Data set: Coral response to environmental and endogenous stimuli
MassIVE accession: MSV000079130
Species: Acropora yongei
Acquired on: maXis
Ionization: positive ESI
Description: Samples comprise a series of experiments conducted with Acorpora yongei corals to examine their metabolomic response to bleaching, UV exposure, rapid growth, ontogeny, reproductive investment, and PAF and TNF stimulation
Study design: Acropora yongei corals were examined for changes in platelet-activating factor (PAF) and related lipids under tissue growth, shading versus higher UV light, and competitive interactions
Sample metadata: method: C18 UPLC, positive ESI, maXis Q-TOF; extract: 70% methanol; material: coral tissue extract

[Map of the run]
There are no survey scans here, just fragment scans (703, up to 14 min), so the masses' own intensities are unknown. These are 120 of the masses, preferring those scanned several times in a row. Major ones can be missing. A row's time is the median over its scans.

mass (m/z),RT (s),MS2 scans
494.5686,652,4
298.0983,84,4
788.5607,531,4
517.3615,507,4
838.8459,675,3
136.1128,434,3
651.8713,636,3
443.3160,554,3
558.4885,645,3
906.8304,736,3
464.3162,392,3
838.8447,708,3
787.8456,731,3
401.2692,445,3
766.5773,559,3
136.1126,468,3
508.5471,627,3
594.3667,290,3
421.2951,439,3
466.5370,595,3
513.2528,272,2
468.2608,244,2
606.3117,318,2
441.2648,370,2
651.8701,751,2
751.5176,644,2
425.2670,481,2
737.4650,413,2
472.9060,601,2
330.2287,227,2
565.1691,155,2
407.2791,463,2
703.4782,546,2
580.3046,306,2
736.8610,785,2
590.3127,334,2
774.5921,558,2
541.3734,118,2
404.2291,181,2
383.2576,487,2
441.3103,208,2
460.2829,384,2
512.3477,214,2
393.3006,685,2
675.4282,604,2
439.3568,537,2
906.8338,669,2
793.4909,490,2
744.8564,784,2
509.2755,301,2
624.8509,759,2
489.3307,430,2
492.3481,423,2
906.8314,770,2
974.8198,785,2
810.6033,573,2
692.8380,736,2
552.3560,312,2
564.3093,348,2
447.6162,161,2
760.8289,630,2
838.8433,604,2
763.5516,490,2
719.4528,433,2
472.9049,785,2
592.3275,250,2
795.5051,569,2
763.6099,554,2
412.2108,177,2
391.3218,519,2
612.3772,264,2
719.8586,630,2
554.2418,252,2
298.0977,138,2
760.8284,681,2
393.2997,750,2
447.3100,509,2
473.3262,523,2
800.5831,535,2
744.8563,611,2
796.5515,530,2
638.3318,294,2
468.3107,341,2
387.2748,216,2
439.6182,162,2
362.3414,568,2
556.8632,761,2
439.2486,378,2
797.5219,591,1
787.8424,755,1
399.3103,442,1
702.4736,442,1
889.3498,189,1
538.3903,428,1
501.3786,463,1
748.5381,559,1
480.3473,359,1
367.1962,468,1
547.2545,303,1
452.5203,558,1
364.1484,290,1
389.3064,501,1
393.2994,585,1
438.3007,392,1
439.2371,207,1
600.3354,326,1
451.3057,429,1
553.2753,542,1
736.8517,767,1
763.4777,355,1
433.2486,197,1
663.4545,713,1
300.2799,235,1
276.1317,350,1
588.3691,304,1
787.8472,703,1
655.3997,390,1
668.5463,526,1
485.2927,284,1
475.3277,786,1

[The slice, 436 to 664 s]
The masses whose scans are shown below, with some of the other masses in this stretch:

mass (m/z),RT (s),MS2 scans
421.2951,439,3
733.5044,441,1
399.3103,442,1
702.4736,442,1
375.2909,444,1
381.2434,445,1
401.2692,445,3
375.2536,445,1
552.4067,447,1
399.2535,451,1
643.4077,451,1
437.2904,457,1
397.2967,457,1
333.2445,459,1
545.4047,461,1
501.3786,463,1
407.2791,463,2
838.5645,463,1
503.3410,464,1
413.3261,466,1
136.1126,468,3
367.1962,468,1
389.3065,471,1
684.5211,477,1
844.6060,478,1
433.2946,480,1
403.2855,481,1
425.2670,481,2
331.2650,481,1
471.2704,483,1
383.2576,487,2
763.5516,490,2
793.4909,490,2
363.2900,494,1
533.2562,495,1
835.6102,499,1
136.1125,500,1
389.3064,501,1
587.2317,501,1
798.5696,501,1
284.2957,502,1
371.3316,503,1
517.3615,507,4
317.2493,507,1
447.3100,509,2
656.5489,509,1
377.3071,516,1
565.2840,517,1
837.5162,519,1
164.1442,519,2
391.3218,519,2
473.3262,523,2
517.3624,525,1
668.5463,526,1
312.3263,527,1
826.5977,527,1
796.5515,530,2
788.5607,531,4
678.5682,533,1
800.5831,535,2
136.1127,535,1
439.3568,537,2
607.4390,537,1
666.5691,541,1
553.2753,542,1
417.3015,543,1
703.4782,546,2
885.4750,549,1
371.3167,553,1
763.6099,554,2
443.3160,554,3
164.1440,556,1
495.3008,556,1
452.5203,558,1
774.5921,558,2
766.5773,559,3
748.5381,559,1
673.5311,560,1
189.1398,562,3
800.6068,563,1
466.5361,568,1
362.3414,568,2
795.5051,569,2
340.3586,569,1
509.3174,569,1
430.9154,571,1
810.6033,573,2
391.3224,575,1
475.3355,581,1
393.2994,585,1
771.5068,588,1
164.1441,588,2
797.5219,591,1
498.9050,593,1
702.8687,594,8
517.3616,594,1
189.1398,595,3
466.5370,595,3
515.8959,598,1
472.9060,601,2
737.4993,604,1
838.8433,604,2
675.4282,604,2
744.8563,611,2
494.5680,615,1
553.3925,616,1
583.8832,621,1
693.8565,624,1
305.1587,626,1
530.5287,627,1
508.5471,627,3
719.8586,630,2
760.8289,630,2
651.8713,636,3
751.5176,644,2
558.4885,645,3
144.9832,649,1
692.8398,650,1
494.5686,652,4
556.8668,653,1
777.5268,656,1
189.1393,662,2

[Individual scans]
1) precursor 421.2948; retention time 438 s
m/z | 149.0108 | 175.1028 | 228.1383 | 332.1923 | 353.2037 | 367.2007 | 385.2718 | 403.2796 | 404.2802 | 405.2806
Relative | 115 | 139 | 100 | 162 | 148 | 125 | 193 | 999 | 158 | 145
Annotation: Ion formula probably C25H41O5+. This scan alone may not settle the call. Estimated probability 0.79.
Assigned peaks:
  403.2796 = C25H39O4+
  385.2718 = C25H37O3+

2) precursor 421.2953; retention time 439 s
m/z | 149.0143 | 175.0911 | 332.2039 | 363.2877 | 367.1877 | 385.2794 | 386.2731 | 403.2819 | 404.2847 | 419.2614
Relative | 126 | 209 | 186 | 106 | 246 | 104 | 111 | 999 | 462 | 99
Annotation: Ion formula probably C25H41O5+. Much of the strong signal is not assigned to this ion.

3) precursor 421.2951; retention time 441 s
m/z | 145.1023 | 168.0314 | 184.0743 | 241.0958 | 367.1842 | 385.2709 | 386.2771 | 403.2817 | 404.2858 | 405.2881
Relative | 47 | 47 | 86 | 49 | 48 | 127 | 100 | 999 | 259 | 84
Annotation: Ion formula probably C25H41O5+. This scan alone may not settle the call. Estimated probability 0.79.
Assigned peaks:
  403.2817 = C25H39O4+
  385.2709 = C25H37O3+
  145.1023 = C11H13+

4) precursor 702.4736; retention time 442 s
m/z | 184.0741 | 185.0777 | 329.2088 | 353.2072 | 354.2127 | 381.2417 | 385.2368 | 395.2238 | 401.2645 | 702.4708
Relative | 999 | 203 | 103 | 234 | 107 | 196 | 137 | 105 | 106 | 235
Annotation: Ion formula probably C37H69NO9P+. Estimated probability 0.57.
Assigned peaks:
  702.4708 = C37H69NO9P+ (precursor)
  401.2645 = C18H42O7P+

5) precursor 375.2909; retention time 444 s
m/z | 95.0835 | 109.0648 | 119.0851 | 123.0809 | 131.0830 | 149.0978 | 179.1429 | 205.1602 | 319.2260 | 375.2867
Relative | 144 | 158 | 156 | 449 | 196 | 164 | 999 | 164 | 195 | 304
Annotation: Ion formula probably C24H39O3+. Estimated probability 0.54.
Assigned peaks:
  375.2867 = C24H39O3+ (precursor)
  319.2260 = C20H31O3+
  205.1602 = C14H21O+
  179.1429 = C12H19O+
  149.0978 = C10H13O+
  123.0809 = C8H11O+
  119.0851 = C9H11+
  109.0648 = C7H9O+

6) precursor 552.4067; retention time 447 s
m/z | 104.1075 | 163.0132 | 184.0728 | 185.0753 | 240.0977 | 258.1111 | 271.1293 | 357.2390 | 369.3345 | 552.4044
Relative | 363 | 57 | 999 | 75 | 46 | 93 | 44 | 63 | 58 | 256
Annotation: Ion C28H59NO7P+, likely [M+H]+ of C28H58NO7P; structure open. Estimated probability 0.81.
Assigned peaks:
  552.4044 = C28H59NO7P+ (precursor)
  369.3345 = C23H45O3+
  357.2390 = C16H38O6P+
  271.1293 = C10H24O6P+
  240.0977 = C8H19NO5P+
  184.0728 = C5H15NO4P+
  104.1075 = C5H14NO+

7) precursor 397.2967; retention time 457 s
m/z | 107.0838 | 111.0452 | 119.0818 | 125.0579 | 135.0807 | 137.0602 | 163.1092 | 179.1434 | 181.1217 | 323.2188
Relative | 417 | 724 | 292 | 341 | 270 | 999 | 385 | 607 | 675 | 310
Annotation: Ion formula probably C23H41O5+. Estimated probability 0.54.
Assigned peaks:
  323.2188 = C19H31O4+
  181.1217 = C11H17O2+
  179.1434 = C12H19O+
  137.0602 = C8H9O2+
  135.0807 = C9H11O+
  125.0579 = C7H9O2+
  111.0452 = C6H7O2+
  107.0838 = C8H11+

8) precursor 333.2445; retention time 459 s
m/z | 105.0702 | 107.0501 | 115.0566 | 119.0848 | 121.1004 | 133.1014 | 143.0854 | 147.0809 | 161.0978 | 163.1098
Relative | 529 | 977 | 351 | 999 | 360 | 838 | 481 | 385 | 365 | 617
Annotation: Ion formula probably C21H33O3+. Estimated probability 0.59.
Assigned peaks:
  163.1098 = C11H15O+
  161.0978 = C11H13O+
  147.0809 = C10H11O+
  143.0854 = C11H11+
  133.1014 = C10H13+
  121.1004 = C9H13+
  119.0848 = C9H11+
  107.0501 = C7H7O+
  105.0702 = C8H9+

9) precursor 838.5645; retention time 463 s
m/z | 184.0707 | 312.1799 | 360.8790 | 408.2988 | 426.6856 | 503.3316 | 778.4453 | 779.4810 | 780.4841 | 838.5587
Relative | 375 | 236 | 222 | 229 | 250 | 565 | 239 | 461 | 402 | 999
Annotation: A weak lead: PC 36:3;O2, C44H82NO10P, [M+Na]+. This ion alone may not settle the call. Estimated probability 0.62.
Assigned peaks:
  838.5587 = C44H82NNaO10P+ (precursor)
  780.4841 = C40H72NNaO10P+
  779.4810 = C41H73NaO10P+

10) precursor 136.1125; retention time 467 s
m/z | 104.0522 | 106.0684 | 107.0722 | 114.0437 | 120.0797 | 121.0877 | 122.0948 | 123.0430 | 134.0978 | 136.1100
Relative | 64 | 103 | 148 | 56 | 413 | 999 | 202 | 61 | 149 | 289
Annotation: Ion formula C9H14N+; adduct and structure open. Estimated probability 0.92.
Assigned peaks:
  122.0948 = C8H12N+
  120.0797 = C8H10N+

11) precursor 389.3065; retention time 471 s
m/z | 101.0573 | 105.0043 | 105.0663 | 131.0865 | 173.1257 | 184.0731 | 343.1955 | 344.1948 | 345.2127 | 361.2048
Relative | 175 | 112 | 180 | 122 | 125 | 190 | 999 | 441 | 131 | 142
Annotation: Ion formula probably C25H41O3+. This ion alone may not settle the call. Much of the strong signal is not assigned to this ion.

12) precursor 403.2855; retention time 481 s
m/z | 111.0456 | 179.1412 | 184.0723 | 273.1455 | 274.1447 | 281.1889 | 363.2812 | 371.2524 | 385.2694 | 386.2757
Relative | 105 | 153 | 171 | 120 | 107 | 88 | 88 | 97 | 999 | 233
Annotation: Ion formula probably C23H40NaO4+. This scan alone may not settle the call. Estimated probability 0.77.
Assigned peaks:
  385.2694 = C23H38NaO3+
  371.2524 = C22H36NaO3+
  273.1455 = C15H22NaO3+
  111.0456 = C6H7O2+

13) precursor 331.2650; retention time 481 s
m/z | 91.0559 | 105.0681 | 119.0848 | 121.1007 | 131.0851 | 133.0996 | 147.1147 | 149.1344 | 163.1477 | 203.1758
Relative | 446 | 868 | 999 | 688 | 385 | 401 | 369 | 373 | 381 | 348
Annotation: Ion formula probably C22H35O2+. Much of the strong signal is not assigned to this ion.

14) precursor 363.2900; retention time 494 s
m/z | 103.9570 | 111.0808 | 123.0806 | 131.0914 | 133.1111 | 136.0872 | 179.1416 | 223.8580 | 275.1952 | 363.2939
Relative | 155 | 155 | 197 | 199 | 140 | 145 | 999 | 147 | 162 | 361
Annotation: Ion formula probably C23H39O3+. This scan alone may not settle the call.

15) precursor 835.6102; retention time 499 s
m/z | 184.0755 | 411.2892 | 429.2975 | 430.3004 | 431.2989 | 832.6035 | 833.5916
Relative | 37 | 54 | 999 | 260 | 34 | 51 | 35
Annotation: Ion formula probably C50H84NaO8+. Estimated probability 0.69. Likely class: Steroids and steroid derivatives.

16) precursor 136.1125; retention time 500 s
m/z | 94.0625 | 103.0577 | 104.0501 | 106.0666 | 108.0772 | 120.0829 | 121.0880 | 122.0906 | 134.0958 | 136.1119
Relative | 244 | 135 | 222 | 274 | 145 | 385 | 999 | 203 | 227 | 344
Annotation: Ion formula probably C9H14N+. This scan alone may not settle the call.

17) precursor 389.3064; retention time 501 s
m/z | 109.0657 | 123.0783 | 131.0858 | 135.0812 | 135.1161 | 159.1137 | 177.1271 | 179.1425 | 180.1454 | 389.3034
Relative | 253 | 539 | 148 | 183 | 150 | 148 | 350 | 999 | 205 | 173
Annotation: Ion formula probably C25H41O3+. Estimated probability 0.57.
Assigned peaks:
  389.3034 = C25H41O3+ (precursor)
  179.1425 = C12H19O+
  177.1271 = C12H17O+
  135.1161 = C10H15+
  135.0812 = C9H11O+
  131.0858 = C10H11+
  109.0657 = C7H9O+

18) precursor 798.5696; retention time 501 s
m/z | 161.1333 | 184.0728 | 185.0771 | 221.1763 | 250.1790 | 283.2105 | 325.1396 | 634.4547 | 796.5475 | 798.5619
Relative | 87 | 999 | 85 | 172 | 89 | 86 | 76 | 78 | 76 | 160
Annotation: Probably PC 36:4;O, C44H80NO9P, as [M+H]+. This scan alone may not settle the call. Estimated probability 0.83.
Assigned peaks:
  798.5619 = C44H81NO9P+ (precursor)
  634.4547 = C37H65NO5P+
  250.1790 = C15H24NO2+
  221.1763 = C11H25O4+
  184.0728 = C5H15NO4P+
  161.1333 = C12H17+

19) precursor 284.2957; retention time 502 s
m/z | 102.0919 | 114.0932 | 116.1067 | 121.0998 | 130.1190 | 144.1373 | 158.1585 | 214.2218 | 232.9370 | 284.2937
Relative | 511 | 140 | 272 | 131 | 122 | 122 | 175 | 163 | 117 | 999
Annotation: Ion formula C18H38NO+; adduct and structure open.

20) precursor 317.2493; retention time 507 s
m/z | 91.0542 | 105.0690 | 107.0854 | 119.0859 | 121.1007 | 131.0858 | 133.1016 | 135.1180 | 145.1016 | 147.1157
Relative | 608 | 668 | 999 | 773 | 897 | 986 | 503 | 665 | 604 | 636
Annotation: Probably FA 20:5 methyl ester, C21H32O2, as [M+H]+. Estimated probability 0.73.
Assigned peaks:
  147.1157 = C11H15+
  145.1016 = C11H13+
  135.1180 = C10H15+
  133.1016 = C10H13+
  131.0858 = C10H11+
  121.1007 = C9H13+
  119.0859 = C9H11+
  107.0854 = C8H11+
  105.0690 = C8H9+
  91.0542 = C7H7+

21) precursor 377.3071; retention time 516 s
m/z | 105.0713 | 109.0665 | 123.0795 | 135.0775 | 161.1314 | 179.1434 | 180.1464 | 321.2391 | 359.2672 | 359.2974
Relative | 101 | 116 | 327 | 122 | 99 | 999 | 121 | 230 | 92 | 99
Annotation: Ion formula probably C24H41O3+. Estimated probability 0.57.
Assigned peaks:
  359.2974 = C24H39O2+
  321.2391 = C20H33O3+
  179.1434 = C12H19O+
  161.1314 = C12H17+
  123.0795 = C8H11O+
  109.0665 = C7H9O+
  105.0713 = C8H9+

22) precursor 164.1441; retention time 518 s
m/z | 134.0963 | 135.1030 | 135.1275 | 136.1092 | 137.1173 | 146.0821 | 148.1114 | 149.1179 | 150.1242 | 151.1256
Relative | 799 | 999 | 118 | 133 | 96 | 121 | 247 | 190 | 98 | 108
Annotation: Ion C11H18N+, likely [M+H]+ of C11H17N; structure open. This scan alone may not settle the call. Estimated probability 0.89.
Assigned peaks:
  148.1114 = C10H14N+
  134.0963 = C9H12N+

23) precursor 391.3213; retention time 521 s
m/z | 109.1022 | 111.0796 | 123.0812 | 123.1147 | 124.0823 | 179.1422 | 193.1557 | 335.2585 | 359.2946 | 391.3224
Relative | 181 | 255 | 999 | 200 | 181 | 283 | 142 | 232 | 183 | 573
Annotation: Ion formula probably C25H43O3+. Estimated probability 0.62.
Assigned peaks:
  391.3224 = C25H43O3+ (precursor)
  359.2946 = C24H39O2+
  335.2585 = C21H35O3+
  179.1422 = C12H19O+
  123.0812 = C8H11O+
  111.0796 = C7H11O+
  109.1022 = C8H13+

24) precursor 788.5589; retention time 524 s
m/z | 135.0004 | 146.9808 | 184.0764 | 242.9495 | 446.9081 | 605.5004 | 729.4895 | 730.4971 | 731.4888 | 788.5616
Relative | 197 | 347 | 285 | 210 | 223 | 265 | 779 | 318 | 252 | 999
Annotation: A weak lead: PC O-36:5, C44H80NO7P, [M+Na]+. This ion alone may not settle the call. Estimated probability 0.67.
Assigned peaks:
  788.5616 = C44H80NNaO7P+ (precursor)
  729.4895 = C41H71NaO7P+
  184.0764 = C12H10NO+
  146.9808 = C2H5NaO4P+

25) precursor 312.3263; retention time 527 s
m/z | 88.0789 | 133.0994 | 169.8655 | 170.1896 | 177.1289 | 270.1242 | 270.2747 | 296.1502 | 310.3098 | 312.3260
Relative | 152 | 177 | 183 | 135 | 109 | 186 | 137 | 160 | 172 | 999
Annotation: Ion formula probably C20H42NO+. The call may need more than this one scan.

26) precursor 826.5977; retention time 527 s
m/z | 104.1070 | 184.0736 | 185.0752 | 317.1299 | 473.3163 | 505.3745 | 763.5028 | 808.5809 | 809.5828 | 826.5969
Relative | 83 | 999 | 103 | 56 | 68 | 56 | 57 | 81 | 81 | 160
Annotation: Probably PC 38:4;O, C46H84NO9P, as [M+H]+. Estimated probability 0.74.
Assigned peaks:
  826.5969 = C46H85NO9P+ (precursor)
  808.5809 = C46H83NO8P+
  104.1070 = C5H14NO+

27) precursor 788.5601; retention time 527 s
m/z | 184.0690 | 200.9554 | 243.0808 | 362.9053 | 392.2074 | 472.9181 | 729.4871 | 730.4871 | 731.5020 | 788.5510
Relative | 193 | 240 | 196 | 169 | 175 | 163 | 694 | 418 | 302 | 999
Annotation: A weak lead: PC O-36:5, C44H80NO7P, [M+Na]+. This ion alone may not settle the call. Estimated probability 0.66.
Assigned peaks:
  788.5510 = C44H80NNaO7P+ (precursor)
  731.5020 = C41H73NaO7P+
  729.4871 = C41H71NaO7P+
  200.9554 = C4H3NaO6P+

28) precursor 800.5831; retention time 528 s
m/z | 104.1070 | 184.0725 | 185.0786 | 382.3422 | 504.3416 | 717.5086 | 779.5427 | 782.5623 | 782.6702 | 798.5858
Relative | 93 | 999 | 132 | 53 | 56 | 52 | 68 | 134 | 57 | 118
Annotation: A weak lead: PC 36:3;O, C44H82NO9P, [M+H]+. Estimated probability 0.57.
Assigned peaks:
  782.5623 = C44H81NO8P+
  717.5086 = C39H74O9P+
  504.3416 = C26H51NO6P+
  184.0725 = C5H15NO4P+
  104.1070 = C5H14NO+

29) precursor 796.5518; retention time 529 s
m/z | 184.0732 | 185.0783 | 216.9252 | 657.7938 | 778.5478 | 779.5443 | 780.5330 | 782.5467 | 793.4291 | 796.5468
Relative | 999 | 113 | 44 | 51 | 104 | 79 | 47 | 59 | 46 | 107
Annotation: Ion C44H79NO9P+, likely [M+H]+ of C44H78NO9P; structure open. Estimated probability 0.74.
Assigned peaks:
  796.5468 = C44H79NO9P+ (precursor)
  184.0732 = C5H15NO4P+

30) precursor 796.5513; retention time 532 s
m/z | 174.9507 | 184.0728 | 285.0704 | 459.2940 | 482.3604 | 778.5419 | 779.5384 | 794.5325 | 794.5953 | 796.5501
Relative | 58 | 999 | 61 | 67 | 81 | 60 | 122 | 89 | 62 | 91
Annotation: Ion C44H79NO9P+, likely [M+H]+ of C44H78NO9P; structure open. Estimated probability 0.74.
Assigned peaks:
  796.5501 = C44H79NO9P+ (precursor)
  778.5419 = C44H77NO8P+
  184.0728 = C5H15NO4P+

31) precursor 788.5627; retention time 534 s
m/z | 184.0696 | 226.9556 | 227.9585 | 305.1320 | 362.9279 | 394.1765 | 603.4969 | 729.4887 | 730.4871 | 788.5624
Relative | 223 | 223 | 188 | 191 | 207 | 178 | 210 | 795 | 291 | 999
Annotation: Ion formula probably C44H80NNaO7P+. This ion alone may not settle the call.

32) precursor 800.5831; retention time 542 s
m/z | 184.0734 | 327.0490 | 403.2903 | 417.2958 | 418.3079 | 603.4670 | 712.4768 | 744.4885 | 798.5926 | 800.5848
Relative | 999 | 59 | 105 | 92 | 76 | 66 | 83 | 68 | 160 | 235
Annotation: A weak lead: PC 36:3;O, C44H82NO9P, [M+H]+. Estimated probability 0.57.
Assigned peaks:
  800.5848 = C44H83NO9P+ (precursor)
  603.4670 = C37H63O6+

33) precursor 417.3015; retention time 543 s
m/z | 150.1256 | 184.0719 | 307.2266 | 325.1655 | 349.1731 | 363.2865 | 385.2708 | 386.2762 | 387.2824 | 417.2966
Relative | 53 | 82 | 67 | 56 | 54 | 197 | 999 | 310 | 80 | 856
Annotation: Ion C24H42NaO4+, likely [M+Na]+ of C24H42O4; structure open. This scan alone may not settle the call. Estimated probability 0.74.
Assigned peaks:
  417.2966 = C24H42NaO4+ (precursor)
  385.2708 = C23H38NaO3+

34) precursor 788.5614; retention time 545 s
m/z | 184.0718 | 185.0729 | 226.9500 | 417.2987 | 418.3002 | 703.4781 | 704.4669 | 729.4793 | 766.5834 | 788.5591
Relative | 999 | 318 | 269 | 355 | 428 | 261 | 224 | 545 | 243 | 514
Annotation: Ion formula probably C44H80NNaO7P+. This ion alone may not settle the call. Estimated probability 0.58.
Assigned peaks:
  788.5591 = C44H80NNaO7P+ (precursor)
  729.4793 = C41H71NaO7P+
  704.4669 = C38H68NNaO7P+

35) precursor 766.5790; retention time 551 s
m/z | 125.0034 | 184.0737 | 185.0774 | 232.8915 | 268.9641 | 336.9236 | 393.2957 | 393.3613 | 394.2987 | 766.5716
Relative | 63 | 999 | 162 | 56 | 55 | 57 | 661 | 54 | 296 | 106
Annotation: Ion formula probably C44H81NO7P+. Estimated probability 0.80. Likely class: Glycerophospholipids.

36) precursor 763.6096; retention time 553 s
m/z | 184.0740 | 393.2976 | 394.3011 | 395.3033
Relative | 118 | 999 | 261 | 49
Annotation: Ion formula C44H84NaO8+; adduct and structure open. Estimated probability 0.99. Likely class: Fatty Acyls.

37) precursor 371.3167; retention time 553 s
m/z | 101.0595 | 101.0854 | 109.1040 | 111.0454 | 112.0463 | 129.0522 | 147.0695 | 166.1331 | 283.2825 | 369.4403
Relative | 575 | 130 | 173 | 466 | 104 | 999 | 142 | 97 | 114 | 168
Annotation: Ion formula probably C22H43O4+. This scan alone may not settle the call. Much of the strong signal is not assigned to this ion.

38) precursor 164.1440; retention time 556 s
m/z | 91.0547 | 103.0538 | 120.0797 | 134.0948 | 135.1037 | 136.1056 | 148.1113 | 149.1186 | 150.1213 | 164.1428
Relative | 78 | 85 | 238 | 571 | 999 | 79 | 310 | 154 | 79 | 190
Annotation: Ion C11H18N+, likely [M+H]+ of C11H17N; structure open. Estimated probability 0.95.
Assigned peaks:
  164.1428 = C11H18N+ (precursor)
  148.1113 = C10H14N+
  134.0948 = C9H12N+
  120.0797 = C8H10N+
  91.0547 = C7H7+

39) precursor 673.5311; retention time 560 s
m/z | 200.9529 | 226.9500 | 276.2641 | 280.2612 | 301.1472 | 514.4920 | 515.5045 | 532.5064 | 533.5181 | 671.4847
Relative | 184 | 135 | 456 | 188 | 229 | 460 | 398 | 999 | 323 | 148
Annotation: Probably PE-Cer 35:2;O2, C37H73N2O6P, as [M+H]+. Estimated probability 0.74.
Assigned peaks:
  532.5064 = C35H66NO2+
  514.4920 = C35H64NO+
  280.2612 = C18H34NO+

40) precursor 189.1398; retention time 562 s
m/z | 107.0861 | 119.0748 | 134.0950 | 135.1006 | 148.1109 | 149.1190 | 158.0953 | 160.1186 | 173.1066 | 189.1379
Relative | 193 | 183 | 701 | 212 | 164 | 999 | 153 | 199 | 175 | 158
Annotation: Ion formula C12H17N2+; adduct and structure open. This scan alone may not settle the call. Estimated probability 0.98.
Assigned peaks:
  189.1379 = C12H17N2+ (precursor)
  173.1066 = C11H13N2+
  158.0953 = C11H12N+
  148.1109 = C10H14N+
  134.0950 = C9H12N+
  107.0861 = C8H11+

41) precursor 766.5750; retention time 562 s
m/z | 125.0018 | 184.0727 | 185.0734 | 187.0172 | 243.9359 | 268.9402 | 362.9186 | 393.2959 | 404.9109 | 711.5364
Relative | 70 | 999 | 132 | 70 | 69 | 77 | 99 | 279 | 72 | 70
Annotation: Ion formula probably C44H81NO7P+. Estimated probability 0.85. Likely class: Glycerophospholipids.
Assigned peaks:
  711.5364 = C41H76O7P+
  184.0727 = C5H15NO4P+

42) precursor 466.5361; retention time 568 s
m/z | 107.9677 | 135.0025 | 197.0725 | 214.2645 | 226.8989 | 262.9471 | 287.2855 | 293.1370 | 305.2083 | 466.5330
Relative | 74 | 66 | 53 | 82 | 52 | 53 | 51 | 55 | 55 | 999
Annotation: Ion formula probably C32H68N+. This scan alone may not settle the call.

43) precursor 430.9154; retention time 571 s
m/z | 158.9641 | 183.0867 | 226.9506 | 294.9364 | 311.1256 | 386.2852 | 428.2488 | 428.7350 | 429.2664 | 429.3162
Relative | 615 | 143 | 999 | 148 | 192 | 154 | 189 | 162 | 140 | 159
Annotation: Reads as salt cluster ion. This scan alone may not settle the call. Estimated probability 0.76.

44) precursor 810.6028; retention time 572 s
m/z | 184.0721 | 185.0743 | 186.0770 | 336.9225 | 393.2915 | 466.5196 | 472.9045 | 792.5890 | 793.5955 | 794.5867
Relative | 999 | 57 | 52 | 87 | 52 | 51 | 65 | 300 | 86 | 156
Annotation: Probably PC 38:4, C46H84NO8P, as [M+H]+. Estimated probability 0.81.
Assigned peaks:
  792.5890 = C46H83NO7P+
  184.0721 = C5H15NO4P+

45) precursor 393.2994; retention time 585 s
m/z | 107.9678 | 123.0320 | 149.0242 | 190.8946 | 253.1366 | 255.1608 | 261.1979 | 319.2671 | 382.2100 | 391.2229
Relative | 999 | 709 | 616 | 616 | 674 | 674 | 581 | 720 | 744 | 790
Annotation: Ion formula probably C24H41O4+. This scan alone may not settle the call. Much of the strong signal is not assigned to this ion.

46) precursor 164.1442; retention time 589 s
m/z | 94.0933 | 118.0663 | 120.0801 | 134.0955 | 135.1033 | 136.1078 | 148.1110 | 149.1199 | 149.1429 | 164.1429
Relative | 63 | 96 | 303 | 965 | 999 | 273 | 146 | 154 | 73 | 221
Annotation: Ion C11H18N+, likely [M+H]+ of C11H17N; structure open. Estimated probability 0.95.
Assigned peaks:
  164.1429 = C11H18N+ (precursor)
  148.1110 = C10H14N+
  134.0955 = C9H12N+
  120.0801 = C8H10N+

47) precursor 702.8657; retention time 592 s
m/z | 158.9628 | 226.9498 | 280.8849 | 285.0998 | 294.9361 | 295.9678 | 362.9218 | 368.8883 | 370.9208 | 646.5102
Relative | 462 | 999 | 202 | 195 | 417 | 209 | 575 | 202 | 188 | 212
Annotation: Reads as salt cluster ion. This scan alone may not settle the call. Estimated probability 0.78.

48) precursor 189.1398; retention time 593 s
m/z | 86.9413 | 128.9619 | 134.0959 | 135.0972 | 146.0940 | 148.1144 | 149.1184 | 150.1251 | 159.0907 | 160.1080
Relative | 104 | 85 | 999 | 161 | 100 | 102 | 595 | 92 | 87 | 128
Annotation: Ion formula C12H17N2+; adduct and structure open. Estimated probability 0.99.
Assigned peaks:
  159.0907 = C10H11N2+
  134.0959 = C9H12N+

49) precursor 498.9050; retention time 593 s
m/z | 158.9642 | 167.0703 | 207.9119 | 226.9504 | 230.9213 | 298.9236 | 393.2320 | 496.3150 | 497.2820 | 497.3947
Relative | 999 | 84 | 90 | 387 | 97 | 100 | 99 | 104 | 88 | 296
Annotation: Reads as salt cluster ion. This scan alone may not settle the call. Estimated probability 0.74.

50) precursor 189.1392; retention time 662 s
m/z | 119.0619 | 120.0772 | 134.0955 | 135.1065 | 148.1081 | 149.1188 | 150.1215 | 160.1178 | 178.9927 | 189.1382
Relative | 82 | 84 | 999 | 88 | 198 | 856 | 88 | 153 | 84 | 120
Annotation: Ion formula C12H17N2+; adduct and structure open. Estimated probability 0.99.
Assigned peaks:
  189.1382 = C12H17N2+ (precursor)
  134.0955 = C9H12N+
  119.0619 = C7H7N2+

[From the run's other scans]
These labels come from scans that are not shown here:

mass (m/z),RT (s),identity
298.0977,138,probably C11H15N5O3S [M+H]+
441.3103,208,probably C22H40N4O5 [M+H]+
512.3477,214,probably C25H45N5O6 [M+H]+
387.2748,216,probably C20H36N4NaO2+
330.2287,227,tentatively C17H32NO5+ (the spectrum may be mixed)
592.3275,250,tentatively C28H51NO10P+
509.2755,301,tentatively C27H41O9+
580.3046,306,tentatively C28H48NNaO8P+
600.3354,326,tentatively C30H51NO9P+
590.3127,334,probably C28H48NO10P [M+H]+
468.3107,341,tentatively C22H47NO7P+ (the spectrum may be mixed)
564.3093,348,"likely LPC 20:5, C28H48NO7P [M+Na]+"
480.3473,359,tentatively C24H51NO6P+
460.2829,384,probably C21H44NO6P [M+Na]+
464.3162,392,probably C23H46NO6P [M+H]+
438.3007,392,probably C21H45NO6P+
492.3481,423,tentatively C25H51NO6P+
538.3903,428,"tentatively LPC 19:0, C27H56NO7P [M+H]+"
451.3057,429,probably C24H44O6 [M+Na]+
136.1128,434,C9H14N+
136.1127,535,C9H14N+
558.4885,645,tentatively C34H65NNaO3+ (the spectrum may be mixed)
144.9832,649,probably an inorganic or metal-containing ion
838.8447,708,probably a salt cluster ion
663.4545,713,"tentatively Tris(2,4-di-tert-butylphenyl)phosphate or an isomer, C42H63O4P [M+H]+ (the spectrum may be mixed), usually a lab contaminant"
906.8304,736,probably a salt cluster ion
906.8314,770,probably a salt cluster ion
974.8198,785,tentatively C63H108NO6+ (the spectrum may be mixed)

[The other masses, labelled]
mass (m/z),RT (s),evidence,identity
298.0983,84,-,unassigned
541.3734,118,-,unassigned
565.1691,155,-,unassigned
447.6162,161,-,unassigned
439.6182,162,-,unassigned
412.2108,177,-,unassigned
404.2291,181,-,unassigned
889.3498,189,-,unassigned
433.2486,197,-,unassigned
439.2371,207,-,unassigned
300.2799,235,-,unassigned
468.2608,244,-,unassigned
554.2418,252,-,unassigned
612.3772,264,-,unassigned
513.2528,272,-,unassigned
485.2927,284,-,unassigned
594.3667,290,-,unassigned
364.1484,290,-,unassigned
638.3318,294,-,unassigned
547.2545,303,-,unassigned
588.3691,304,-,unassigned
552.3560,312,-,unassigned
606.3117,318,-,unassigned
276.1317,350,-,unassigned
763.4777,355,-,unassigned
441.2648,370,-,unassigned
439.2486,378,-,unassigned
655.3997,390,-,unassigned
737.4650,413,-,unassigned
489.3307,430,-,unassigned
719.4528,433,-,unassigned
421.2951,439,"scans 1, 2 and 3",tentatively C25H41O5+
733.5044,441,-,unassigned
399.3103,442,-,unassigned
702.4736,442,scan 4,tentatively C37H69NO9P+
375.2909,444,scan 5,tentatively C24H39O3+
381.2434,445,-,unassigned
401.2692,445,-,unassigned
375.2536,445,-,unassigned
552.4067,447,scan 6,probably C28H58NO7P [M+H]+
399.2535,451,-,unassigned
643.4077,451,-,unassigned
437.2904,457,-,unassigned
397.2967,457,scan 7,tentatively C23H41O5+
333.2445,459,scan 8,tentatively C21H33O3+
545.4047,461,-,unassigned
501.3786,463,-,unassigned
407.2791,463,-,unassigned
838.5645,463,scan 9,"tentatively PC 36:3;O2, C44H82NO10P [M+Na]+"
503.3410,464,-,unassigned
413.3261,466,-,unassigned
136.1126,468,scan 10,C9H14N+
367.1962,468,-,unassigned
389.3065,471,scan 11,tentatively C25H41O3+ (the spectrum may be mixed)
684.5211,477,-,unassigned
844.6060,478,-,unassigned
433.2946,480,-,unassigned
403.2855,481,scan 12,tentatively C23H40NaO4+
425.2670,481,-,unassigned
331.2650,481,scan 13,tentatively C22H35O2+ (the spectrum may be mixed)
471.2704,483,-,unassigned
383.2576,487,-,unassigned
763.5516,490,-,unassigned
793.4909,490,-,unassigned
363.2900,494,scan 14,tentatively C23H39O3+
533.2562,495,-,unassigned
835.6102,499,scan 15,tentatively C50H84NaO8+
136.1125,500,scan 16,tentatively C9H14N+
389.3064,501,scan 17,tentatively C25H41O3+
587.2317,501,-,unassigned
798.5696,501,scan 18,"likely PC 36:4;O, C44H80NO9P [M+H]+"
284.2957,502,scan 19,probably C18H38NO+
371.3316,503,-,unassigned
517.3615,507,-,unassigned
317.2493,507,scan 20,"likely FA 20:5 methyl ester, C21H32O2 [M+H]+"
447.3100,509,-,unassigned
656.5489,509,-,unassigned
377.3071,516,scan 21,tentatively C24H41O3+
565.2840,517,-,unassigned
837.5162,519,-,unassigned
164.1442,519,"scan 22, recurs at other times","probably C11H17N [M+H]+ (perhaps background, or a peak's tail)"
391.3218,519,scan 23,tentatively C25H43O3+
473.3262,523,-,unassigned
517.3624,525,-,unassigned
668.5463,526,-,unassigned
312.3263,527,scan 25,tentatively C20H42NO+
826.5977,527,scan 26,"likely PC 38:4;O, C46H84NO9P [M+H]+"
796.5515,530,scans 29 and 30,probably C44H78NO9P [M+H]+
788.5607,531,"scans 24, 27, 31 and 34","tentatively PC O-36:5, C44H80NO7P [M+Na]+"
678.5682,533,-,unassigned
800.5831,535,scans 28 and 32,"tentatively PC 36:3;O, C44H82NO9P [M+H]+"
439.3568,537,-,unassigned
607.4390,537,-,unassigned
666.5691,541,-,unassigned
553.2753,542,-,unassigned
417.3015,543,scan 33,probably C24H42O4 [M+Na]+
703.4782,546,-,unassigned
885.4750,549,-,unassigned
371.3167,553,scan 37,tentatively C22H43O4+ (the spectrum may be mixed)
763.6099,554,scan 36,C44H84NaO8+
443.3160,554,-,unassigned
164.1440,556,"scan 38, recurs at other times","probably C11H17N [M+H]+ (perhaps background, or a peak's tail)"
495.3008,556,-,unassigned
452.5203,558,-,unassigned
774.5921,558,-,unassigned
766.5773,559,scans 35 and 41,tentatively C44H81NO7P+
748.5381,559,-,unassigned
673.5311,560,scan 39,"likely PE-Cer 35:2;O2, C37H73N2O6P [M+H]+"
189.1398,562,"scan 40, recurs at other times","probably C12H17N2+ (perhaps background, or a peak's tail)"
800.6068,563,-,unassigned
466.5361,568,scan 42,tentatively C32H68N+
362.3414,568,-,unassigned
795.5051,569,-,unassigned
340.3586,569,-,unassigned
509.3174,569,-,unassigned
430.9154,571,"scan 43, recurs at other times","probably a salt cluster ion (perhaps background, or a peak's tail)"
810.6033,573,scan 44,"likely PC 38:4, C46H84NO8P [M+H]+"
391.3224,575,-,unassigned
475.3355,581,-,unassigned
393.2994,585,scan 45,tentatively C24H41O4+ (the spectrum may be mixed)
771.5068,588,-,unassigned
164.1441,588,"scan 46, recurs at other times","probably C11H17N [M+H]+ (perhaps background, or a peak's tail)"
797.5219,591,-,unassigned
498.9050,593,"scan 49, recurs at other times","probably a salt cluster ion (perhaps background, or a peak's tail)"
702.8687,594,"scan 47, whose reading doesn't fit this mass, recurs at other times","unassigned (perhaps background, or a peak's tail)"
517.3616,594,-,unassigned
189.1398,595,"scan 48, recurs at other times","C12H17N2+ (perhaps background, or a peak's tail)"
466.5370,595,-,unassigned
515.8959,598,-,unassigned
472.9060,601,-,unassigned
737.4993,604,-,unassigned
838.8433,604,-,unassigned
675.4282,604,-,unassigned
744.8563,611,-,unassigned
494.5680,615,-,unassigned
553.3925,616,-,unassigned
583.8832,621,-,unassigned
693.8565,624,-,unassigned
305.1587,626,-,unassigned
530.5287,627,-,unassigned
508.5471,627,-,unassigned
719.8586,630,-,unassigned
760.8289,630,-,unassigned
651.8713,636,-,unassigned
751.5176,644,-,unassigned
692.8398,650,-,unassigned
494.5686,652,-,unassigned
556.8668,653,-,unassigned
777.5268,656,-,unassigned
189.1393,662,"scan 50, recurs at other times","C12H17N2+ (perhaps background, or a peak's tail)"
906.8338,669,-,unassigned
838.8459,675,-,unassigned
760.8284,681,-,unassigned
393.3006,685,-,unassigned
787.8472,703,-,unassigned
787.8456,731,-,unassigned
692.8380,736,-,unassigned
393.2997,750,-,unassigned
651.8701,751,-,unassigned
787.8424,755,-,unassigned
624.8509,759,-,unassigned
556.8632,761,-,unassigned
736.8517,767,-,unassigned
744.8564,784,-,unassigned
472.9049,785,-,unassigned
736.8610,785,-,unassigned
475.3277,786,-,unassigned